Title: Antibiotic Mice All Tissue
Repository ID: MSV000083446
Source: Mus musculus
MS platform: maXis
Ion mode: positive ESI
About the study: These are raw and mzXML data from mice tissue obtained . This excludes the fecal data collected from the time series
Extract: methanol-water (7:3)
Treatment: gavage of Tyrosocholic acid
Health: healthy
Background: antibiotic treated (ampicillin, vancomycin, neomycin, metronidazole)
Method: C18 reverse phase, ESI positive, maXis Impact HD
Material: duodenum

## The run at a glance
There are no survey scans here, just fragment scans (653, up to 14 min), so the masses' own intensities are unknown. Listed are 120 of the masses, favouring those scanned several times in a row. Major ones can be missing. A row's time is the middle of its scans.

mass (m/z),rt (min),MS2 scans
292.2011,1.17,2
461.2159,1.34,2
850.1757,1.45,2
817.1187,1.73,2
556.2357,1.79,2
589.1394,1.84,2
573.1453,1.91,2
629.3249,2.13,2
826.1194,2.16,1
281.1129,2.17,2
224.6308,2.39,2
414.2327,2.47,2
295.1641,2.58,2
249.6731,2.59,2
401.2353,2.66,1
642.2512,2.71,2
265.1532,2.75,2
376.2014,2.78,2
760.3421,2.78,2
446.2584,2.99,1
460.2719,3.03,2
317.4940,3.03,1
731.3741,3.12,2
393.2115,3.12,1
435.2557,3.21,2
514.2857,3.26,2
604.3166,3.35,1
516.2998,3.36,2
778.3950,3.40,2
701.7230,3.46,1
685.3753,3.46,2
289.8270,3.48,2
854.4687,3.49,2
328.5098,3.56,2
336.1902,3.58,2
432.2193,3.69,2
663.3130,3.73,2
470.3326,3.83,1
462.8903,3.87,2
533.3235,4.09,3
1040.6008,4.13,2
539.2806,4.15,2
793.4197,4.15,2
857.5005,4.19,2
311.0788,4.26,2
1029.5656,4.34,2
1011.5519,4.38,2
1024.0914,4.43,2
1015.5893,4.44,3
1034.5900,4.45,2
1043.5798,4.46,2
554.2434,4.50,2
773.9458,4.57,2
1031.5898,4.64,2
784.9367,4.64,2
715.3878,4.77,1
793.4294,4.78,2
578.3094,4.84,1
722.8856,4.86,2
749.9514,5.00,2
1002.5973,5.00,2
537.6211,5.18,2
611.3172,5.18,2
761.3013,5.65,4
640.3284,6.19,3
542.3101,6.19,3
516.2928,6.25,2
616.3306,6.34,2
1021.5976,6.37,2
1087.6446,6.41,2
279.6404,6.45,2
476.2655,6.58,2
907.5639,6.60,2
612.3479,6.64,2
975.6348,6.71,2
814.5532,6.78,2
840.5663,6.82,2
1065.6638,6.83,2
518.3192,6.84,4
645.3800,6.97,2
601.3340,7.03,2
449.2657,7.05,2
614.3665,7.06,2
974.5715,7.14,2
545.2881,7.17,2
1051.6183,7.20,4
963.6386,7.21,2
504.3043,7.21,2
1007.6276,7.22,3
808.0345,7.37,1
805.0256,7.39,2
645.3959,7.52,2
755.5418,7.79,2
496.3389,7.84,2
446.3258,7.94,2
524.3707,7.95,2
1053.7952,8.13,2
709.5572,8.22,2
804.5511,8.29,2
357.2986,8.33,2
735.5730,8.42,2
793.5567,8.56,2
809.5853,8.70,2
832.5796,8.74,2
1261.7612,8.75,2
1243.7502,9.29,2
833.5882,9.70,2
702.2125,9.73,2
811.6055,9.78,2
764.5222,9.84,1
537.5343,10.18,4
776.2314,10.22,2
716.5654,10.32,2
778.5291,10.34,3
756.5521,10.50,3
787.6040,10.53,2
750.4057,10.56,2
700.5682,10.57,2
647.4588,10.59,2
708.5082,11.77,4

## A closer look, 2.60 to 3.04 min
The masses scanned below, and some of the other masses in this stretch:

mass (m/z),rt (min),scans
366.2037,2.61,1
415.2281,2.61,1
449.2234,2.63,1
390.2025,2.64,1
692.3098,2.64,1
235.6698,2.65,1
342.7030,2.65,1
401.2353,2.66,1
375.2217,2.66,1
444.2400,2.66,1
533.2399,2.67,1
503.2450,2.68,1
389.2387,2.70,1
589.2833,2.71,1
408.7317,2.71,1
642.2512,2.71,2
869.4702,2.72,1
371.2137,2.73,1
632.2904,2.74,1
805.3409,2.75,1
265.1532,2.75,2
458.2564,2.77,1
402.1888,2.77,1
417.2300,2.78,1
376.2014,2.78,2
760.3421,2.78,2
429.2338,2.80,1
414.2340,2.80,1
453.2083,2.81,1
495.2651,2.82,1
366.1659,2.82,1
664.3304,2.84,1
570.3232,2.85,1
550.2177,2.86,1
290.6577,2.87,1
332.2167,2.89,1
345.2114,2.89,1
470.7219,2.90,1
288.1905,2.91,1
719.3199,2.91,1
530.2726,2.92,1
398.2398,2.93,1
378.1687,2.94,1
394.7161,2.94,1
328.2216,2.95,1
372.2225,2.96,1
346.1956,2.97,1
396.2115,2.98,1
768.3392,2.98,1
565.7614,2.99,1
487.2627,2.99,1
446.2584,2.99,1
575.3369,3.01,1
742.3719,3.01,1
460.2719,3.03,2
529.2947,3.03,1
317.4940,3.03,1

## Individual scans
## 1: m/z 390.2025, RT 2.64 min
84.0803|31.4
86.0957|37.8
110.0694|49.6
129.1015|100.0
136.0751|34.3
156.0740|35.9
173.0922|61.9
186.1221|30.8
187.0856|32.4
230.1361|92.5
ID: Low-mass fragments fit 86.0957 C5H12N+, 84.0803 C5H10N+.

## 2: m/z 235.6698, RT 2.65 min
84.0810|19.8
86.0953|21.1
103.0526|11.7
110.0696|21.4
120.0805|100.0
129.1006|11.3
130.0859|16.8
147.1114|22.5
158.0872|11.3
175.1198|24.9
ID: Unknown.

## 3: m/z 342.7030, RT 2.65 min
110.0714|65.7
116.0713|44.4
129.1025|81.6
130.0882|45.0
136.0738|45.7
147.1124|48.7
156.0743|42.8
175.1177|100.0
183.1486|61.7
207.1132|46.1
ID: Low-mass fragments fit 116.0713 C5H10NO2+.

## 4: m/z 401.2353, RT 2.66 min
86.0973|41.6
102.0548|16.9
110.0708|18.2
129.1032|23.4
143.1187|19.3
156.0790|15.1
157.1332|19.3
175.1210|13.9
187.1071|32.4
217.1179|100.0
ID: Low-mass fragments fit 102.0548 C4H8NO2+, 86.0973 C5H12N+.

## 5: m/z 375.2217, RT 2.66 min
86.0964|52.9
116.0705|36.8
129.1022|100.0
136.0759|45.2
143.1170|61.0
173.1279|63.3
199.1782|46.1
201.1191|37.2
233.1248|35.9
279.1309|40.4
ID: Low-mass fragments fit 136.0759 C8H10NO+, 116.0705 C5H10NO2+, 86.0964 C5H12N+.

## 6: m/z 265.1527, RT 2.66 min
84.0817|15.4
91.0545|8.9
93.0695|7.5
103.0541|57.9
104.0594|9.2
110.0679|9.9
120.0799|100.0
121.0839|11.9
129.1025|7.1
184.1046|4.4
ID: Tentatively Phenylalanylvaline, CC(C)C(NC(=O)C(N)Cc1ccccc1)C(=O)O or a related isomer (C14H20N2O3, [M+H]+). Confidence 0.63. Class: Carboxylic acids and derivatives.
Peak formulas, by exact mass: 84.0817 C5H10N+ | 91.0545 C7H7+ | 93.0695 C7H9+ | 103.0541 C8H7+ | 120.0799 C8H10N+

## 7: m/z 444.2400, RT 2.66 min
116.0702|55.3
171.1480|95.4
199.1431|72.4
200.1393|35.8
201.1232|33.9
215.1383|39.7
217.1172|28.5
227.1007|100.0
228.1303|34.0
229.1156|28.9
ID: Low-mass fragments fit 116.0702 C5H10NO2+.

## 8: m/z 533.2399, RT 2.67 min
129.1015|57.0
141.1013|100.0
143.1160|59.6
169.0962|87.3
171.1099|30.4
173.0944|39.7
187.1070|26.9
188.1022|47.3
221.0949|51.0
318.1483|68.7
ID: No confident match or formula.

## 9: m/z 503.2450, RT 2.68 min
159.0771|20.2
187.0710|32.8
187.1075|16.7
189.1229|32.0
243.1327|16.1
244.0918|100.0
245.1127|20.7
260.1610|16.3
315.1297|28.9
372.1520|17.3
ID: No confident match or formula.

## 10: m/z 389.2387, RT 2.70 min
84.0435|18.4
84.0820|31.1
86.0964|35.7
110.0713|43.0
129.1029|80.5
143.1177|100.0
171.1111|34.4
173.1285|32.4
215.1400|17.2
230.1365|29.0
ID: Low-mass fragments fit 86.0964 C5H12N+.

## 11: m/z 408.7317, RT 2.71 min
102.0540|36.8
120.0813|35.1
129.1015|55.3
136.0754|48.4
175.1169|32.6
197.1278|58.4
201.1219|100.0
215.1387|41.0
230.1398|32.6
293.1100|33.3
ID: Low-mass fragments fit 120.0813 C8H10N+, 102.0540 C4H8NO2+.

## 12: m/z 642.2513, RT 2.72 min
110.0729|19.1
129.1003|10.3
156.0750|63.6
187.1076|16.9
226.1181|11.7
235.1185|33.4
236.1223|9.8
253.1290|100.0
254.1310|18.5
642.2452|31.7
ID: Tentative composition C29H36N7O10+. Confidence 0.54.
Peak formulas, by exact mass: 187.1076 C8H15N2O3+ | 226.1181 C10H16N3O3+ | 642.2452 C29H36N7O10+ (precursor)
Candidates for C29H35N7O10 [M+H]+, with the chance of each: O=C(O)CC(NC(=O)C1CCC(=O)N1)C(=O)NC(Cc1ccc(O)cc1)C(=O)N1CCCC1C(=O)NC(Cc1cnc[nH]1)C(=O)O (in silico) 12% | other 88%

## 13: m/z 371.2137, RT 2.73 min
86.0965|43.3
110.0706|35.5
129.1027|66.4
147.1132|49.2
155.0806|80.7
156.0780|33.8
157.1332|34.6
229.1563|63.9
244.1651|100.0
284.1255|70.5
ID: Low-mass fragments fit 86.0965 C5H12N+.

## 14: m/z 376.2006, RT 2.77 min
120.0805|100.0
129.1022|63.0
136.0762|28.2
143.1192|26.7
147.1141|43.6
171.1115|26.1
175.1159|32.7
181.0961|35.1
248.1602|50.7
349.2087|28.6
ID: Low-mass fragments fit 136.0762 C8H10NO+, 120.0805 C8H10N+.

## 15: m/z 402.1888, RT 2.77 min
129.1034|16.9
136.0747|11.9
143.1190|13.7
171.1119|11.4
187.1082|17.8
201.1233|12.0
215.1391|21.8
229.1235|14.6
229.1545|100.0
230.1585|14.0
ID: Unknown.

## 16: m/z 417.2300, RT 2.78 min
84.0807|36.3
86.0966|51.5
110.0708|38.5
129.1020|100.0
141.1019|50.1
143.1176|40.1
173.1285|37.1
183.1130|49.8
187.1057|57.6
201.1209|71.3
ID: Low-mass fragments fit 86.0966 C5H12N+, 84.0807 C5H10N+.

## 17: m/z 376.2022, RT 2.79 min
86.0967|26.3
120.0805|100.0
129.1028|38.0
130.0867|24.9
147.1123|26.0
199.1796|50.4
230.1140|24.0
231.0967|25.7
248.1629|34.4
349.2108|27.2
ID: Low-mass fragments fit 130.0867 C6H12NO2+, 120.0805 C8H10N+, 86.0967 C5H12N+.

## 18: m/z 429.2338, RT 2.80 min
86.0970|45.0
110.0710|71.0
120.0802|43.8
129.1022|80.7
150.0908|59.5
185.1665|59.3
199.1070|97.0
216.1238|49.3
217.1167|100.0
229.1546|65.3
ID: Tentative composition C19H33N4O7+. This scan alone may not settle the call. Confidence 0.72.
Peak formulas, by exact mass: 86.0970 C5H12N+ | 110.0710 C5H8N3+ | 120.0802 C8H10N+ | 150.0908 C9H12NO+ | 199.1070 C9H15N2O3+ | 216.1238 C10H18NO4+ | 217.1167 C9H17N2O4+ | 229.1546 C11H21N2O3+

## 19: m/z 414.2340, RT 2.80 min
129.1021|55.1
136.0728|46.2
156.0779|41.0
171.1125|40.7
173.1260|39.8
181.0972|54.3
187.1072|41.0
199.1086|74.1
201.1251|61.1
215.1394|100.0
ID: Tentative composition C18H32N5O6+. This scan alone may not settle the call. Confidence 0.88.
Peak formulas, by exact mass: 171.1125 C8H15N2O2+ | 181.0972 C9H13N2O2+ | 187.1072 C8H15N2O3+ | 199.1086 C12H13N3+• | 215.1394 C10H19N2O3+

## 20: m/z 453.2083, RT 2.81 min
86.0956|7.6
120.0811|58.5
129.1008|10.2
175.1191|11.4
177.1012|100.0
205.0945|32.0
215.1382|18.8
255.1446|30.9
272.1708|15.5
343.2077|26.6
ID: Low-mass fragments fit 120.0811 C8H10N+, 86.0956 C5H12N+.

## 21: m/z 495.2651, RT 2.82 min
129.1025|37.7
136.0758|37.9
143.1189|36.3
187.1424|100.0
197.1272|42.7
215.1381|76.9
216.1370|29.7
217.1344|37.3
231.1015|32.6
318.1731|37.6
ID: Low-mass fragments fit 136.0758 C8H10NO+.

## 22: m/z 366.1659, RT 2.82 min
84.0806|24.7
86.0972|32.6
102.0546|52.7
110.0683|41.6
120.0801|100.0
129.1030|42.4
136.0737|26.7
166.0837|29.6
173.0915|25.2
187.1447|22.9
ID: Tentatively Ala-Phe-Glu, CC(N)C(=O)NC(Cc1ccccc1)C(=O)NC(CCC(=O)O)C(=O)O or a related isomer (C17H23N3O6, [M+H]+). This scan alone may not settle the call. Confidence 0.51.
Peak formulas, by exact mass: 84.0806 C5H10N+ | 86.0972 C5H12N+ | 102.0546 C4H8NO2+ | 120.0801 C8H10N+ | 173.0915 C7H13N2O3+ | 187.1447 C9H19N2O2+

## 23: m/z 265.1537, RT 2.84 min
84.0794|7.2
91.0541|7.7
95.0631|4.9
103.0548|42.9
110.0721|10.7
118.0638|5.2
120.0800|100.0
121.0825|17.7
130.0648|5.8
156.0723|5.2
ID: Tentatively Phenylalanylvaline, CC(C)C(NC(=O)C(N)Cc1ccccc1)C(=O)O or a related isomer (C14H20N2O3, [M+H]+). Confidence 0.63. Class: Carboxylic acids and derivatives.
Peak formulas, by exact mass: 84.0794 C5H10N+ | 91.0541 C7H7+ | 103.0548 C8H7+ | 118.0638 C8H8N+ | 120.0800 C8H10N+ | 130.0648 C9H8N+

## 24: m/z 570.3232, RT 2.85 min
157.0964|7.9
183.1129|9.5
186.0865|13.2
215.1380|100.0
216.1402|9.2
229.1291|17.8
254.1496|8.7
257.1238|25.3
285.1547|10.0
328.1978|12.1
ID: C25H44N7O8+; most likely C25H43N7O8 as [M+H]+. No structure assigned. Confidence 0.73. Class: Polypeptides.
Peak formulas, by exact mass: 157.0964 C7H13N2O2+ | 183.1129 C9H15N2O2+ | 186.0865 C7H12N3O3+ | 215.1380 C10H19N2O3+ | 229.1291 C9H17N4O3+ | 254.1496 C12H20N3O3+

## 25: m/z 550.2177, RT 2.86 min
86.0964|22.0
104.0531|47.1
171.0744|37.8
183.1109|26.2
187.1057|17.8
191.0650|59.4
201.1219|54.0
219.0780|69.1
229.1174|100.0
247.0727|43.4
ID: Low-mass fragments fit 86.0964 C5H12N+.

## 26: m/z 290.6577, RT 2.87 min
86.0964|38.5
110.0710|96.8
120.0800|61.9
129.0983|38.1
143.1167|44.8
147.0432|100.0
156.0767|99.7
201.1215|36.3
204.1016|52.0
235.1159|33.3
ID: Low-mass fragments fit 86.0964 C5H12N+.

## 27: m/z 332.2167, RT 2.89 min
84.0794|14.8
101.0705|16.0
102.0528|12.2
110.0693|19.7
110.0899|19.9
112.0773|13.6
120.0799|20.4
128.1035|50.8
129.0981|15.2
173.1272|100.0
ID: Tentative composition C15H30N3O5+.

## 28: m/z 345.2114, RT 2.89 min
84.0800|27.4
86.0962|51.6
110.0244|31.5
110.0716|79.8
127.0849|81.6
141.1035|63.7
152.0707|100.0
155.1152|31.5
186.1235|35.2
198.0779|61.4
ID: C15H29N4O5+; most likely C15H28N4O5 as [M+H]+. No structure assigned. This scan alone may not settle the call. Confidence 0.90.
Peak formulas, by exact mass: 84.0800 C5H10N+ | 86.0962 C5H12N+ | 110.0244 C5H4NO2+ | 110.0716 C5H8N3+ | 127.0849 C6H11N2O+ | 152.0707 C8H10NO2+ | 186.1235 C8H16N3O2+ | 198.0779 C12H10N2O+•
Candidates for C15H28N4O5 [M+H]+, with the chance of each: Asn-Val-Leu, CC(C)CC(NC(=O)C(NC(=O)C(N)CC(N)=O)C(C)C)C(=O)O 15% | Asn-Val-Ile, CCC(C)C(NC(=O)C(NC(=O)C(N)CC(N)=O)C(C)C)C(=O)O 4% | other 81%

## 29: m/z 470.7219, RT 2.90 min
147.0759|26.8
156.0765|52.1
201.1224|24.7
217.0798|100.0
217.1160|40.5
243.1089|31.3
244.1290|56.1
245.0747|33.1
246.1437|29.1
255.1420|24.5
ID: No confident match or formula.

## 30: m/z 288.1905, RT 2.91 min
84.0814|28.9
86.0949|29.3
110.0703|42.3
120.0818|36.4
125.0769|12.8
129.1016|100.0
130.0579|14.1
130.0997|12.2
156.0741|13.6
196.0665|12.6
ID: Low-mass fragments fit 86.0949 C5H12N+, 84.0814 C5H10N+.

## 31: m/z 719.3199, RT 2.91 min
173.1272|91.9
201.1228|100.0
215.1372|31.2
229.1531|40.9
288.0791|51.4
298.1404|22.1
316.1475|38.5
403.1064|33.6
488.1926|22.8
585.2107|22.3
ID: Unassigned.

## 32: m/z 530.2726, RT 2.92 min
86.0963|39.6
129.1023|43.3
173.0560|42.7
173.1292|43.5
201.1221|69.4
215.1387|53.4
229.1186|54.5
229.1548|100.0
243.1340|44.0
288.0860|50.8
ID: Low-mass fragments fit 86.0963 C5H12N+.

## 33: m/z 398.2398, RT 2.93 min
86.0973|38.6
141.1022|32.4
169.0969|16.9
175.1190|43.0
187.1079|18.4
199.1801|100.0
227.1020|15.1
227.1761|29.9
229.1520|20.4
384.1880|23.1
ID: Low-mass fragments fit 141.1022 C7H13N2O+, 86.0973 C5H12N+.

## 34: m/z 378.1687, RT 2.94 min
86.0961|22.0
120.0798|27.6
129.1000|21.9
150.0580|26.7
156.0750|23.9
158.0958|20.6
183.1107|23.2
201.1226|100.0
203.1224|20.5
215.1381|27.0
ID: Tentative composition C15H28N3O6S+. Confidence 0.66.
Peak formulas, by exact mass: 86.0961 C5H12N+ | 120.0798 C8H10N+ | 150.0580 C5H12NO2S+ | 156.0750 C6H10N3O2+ | 158.0958 C11H12N+ | 201.1226 C9H17N2O3+ | 215.1381 C10H19N2O3+
Candidates for C15H27N3O6S [M+H]+, with the chance of each: Leu-Asp-Met, CSCCC(NC(=O)C(CC(=O)O)NC(=O)C(N)CC(C)C)C(=O)O 21% | Asp-Ile-Met, CCC(C)C(NC(=O)C(N)CC(=O)O)C(=O)NC(CCSC)C(=O)O 11% | Ile-Asp-Met, CCC(C)C(N)C(=O)NC(CC(=O)O)C(=O)NC(CCSC)C(=O)O 6% | Asp-Leu-Met, CSCCC(NC(=O)C(CC(C)C)NC(=O)C(N)CC(=O)O)C(=O)O 5% | Val-Glu-Met, CSCCC(NC(=O)C(CCC(=O)O)NC(=O)C(N)C(C)C)C(=O)O 5% | other 52%

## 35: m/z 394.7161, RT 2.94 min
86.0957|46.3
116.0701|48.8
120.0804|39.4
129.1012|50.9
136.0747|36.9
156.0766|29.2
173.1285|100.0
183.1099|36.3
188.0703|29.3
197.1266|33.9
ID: Low-mass fragments fit 120.0804 C8H10N+, 116.0701 C5H10NO2+, 86.0957 C5H12N+.

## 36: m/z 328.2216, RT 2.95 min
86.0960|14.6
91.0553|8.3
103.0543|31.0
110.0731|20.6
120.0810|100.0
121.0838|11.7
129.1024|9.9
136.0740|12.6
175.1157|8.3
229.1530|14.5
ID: C16H30N3O4+; most likely C16H29N3O4 as [M+H]+. No structure assigned. This scan alone may not settle the call. Confidence 0.82.
Peak formulas, by exact mass: 86.0960 C5H12N+ | 103.0543 C8H7+ | 120.0810 C8H10N+ | 136.0740 C8H10NO+ | 229.1530 C11H21N2O3+ loss of C5H9NO
Candidates for C16H29N3O4 [M+H]+, with the chance of each: Leu-Pro-Val, CC(C)CC(N)C(=O)N1CCCC1C(=O)NC(C(=O)O)C(C)C 22% | Ile-Pro-Val, CCC(C)C(N)C(=O)N1CCCC1C(=O)NC(C(=O)O)C(C)C 18% | other 60%

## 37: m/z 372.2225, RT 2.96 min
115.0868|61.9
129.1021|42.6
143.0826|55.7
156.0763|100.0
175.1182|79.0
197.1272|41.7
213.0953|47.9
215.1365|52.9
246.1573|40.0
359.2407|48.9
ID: Low-mass fragments fit 115.0868 C5H11N2O+.

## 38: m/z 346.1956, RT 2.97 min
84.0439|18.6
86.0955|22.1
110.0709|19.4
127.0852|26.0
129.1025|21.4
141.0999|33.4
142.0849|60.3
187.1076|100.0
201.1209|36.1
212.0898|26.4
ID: Tentatively Asp-Leu-Val, CC(C)CC(NC(=O)C(N)CC(=O)O)C(=O)NC(C(=O)O)C(C)C or a related isomer (C15H27N3O6, [M+H]+). Confidence 0.51.
Peak formulas, by exact mass: 84.0439 C4H6NO+ | 86.0955 C5H12N+ | 110.0709 C5H8N3+ | 127.0852 C6H11N2O+ | 142.0849 C7H12NO2+ | 187.1076 C8H15N2O3+ | 212.0898 C10H14NO4+
Candidates for C15H27N3O6 [M+H]+, with the chance of each: Leu-Asp-Val, CC(C)CC(N)C(=O)NC(CC(=O)O)C(=O)NC(C(=O)O)C(C)C 5% | CC(C)CC(NC(=O)C(N)CC(=O)NC(C(=O)O)C(C)C)C(=O)O (in silico) 5% | Asp-Leu-Val, CC(C)CC(NC(=O)C(N)CC(=O)O)C(=O)NC(C(=O)O)C(C)C 5% | Asp-Ile-Val, CCC(C)C(NC(=O)C(N)CC(=O)O)C(=O)NC(C(=O)O)C(C)C 4% | CCC(C)C(NC(=O)C(N)CC(=O)NC(C(=O)O)C(C)C)C(=O)O (in silico) 3% | other 78%

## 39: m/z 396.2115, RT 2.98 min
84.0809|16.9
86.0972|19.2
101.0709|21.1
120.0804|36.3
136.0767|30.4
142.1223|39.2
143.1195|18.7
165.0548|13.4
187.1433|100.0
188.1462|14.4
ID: C19H30N3O6+; most likely C19H29N3O6 as [M+H]+. No structure assigned. Confidence 0.93.
Peak formulas, by exact mass: 84.0809 C5H10N+ | 86.0972 C5H12N+ | 101.0709 C4H9N2O+ | 120.0804 C8H10N+ | 142.1223 C8H16NO+ | 165.0548 C9H9O3+ | 187.1433 C9H19N2O2+
Candidates for C19H29N3O6 [M+H]+, with the chance of each: Thr-Ile-Tyr, CCC(C)C(NC(=O)C(N)C(C)O)C(=O)NC(Cc1ccc(O)cc1)C(=O)O 8% | Thr-Leu-Tyr, CC(C)CC(NC(=O)C(N)C(C)O)C(=O)NC(Cc1ccc(O)cc1)C(=O)O 7% | other 85%

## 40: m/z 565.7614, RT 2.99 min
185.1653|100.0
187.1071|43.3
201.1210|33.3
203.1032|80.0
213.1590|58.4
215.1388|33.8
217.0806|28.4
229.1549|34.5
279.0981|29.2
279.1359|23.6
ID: Unassigned.

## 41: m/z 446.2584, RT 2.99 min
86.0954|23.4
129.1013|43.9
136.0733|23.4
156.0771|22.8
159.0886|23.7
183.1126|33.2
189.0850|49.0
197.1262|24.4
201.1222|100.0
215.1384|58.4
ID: Low-mass fragments fit 86.0954 C5H12N+.

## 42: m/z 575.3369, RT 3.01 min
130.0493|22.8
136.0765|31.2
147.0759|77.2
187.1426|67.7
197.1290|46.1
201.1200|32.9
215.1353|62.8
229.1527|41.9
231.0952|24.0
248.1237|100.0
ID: C25H47N6O9+; most likely C25H46N6O9 as [M+H]+. No structure assigned. Confidence 0.73.
Peak formulas, by exact mass: 130.0493 C5H8NO3+ | 147.0759 C5H11N2O3+ | 187.1426 C9H19N2O2+ | 197.1290 C10H17N2O2+ | 229.1527 C11H21N2O3+ | 248.1237 C9H18N3O5+

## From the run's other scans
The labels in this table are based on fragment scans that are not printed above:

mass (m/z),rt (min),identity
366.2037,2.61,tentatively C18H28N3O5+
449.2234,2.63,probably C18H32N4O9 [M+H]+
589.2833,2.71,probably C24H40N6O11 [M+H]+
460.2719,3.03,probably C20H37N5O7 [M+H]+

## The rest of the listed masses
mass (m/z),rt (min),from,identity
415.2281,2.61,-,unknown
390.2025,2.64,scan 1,unknown
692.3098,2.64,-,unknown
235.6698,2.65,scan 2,unknown
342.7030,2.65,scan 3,unknown
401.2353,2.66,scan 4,unknown
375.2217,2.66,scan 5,unknown
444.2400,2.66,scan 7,unknown
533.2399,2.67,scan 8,unknown
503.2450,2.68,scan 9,unknown
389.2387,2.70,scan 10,unknown
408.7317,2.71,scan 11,unknown
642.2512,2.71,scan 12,tentatively C29H36N7O10+
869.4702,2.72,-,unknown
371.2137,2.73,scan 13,unknown
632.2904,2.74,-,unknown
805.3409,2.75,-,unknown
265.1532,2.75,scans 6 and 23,"tentatively Phenylalanylvaline or an isomer, C14H20N2O3 [M+H]+"
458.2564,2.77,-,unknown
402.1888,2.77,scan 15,unknown
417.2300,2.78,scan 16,unknown
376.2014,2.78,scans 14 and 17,unknown
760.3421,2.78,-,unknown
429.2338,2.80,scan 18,tentatively C19H33N4O7+
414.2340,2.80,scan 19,tentatively C18H32N5O6+
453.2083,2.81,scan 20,unknown
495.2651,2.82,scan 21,unknown
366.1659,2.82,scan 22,"tentatively Ala-Phe-Glu or an isomer, C17H23N3O6 [M+H]+"
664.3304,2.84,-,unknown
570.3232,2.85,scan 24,probably C25H43N7O8 [M+H]+
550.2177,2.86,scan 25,unknown
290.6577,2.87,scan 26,unknown
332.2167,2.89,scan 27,tentatively C15H30N3O5+
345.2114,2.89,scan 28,probably C15H28N4O5 [M+H]+
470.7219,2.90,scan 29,unknown
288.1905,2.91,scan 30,unknown
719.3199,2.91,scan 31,unknown
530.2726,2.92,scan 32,unknown
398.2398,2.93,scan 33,unknown
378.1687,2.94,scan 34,tentatively C15H28N3O6S+
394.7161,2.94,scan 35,unknown
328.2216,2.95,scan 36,probably C16H29N3O4 [M+H]+
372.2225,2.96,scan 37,unknown
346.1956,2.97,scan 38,"tentatively Asp-Leu-Val or an isomer, C15H27N3O6 [M+H]+"
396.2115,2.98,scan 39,probably C19H29N3O6 [M+H]+
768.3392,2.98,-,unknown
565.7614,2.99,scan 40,unknown
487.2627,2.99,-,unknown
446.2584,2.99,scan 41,unknown
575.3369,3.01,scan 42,probably C25H46N6O9 [M+H]+
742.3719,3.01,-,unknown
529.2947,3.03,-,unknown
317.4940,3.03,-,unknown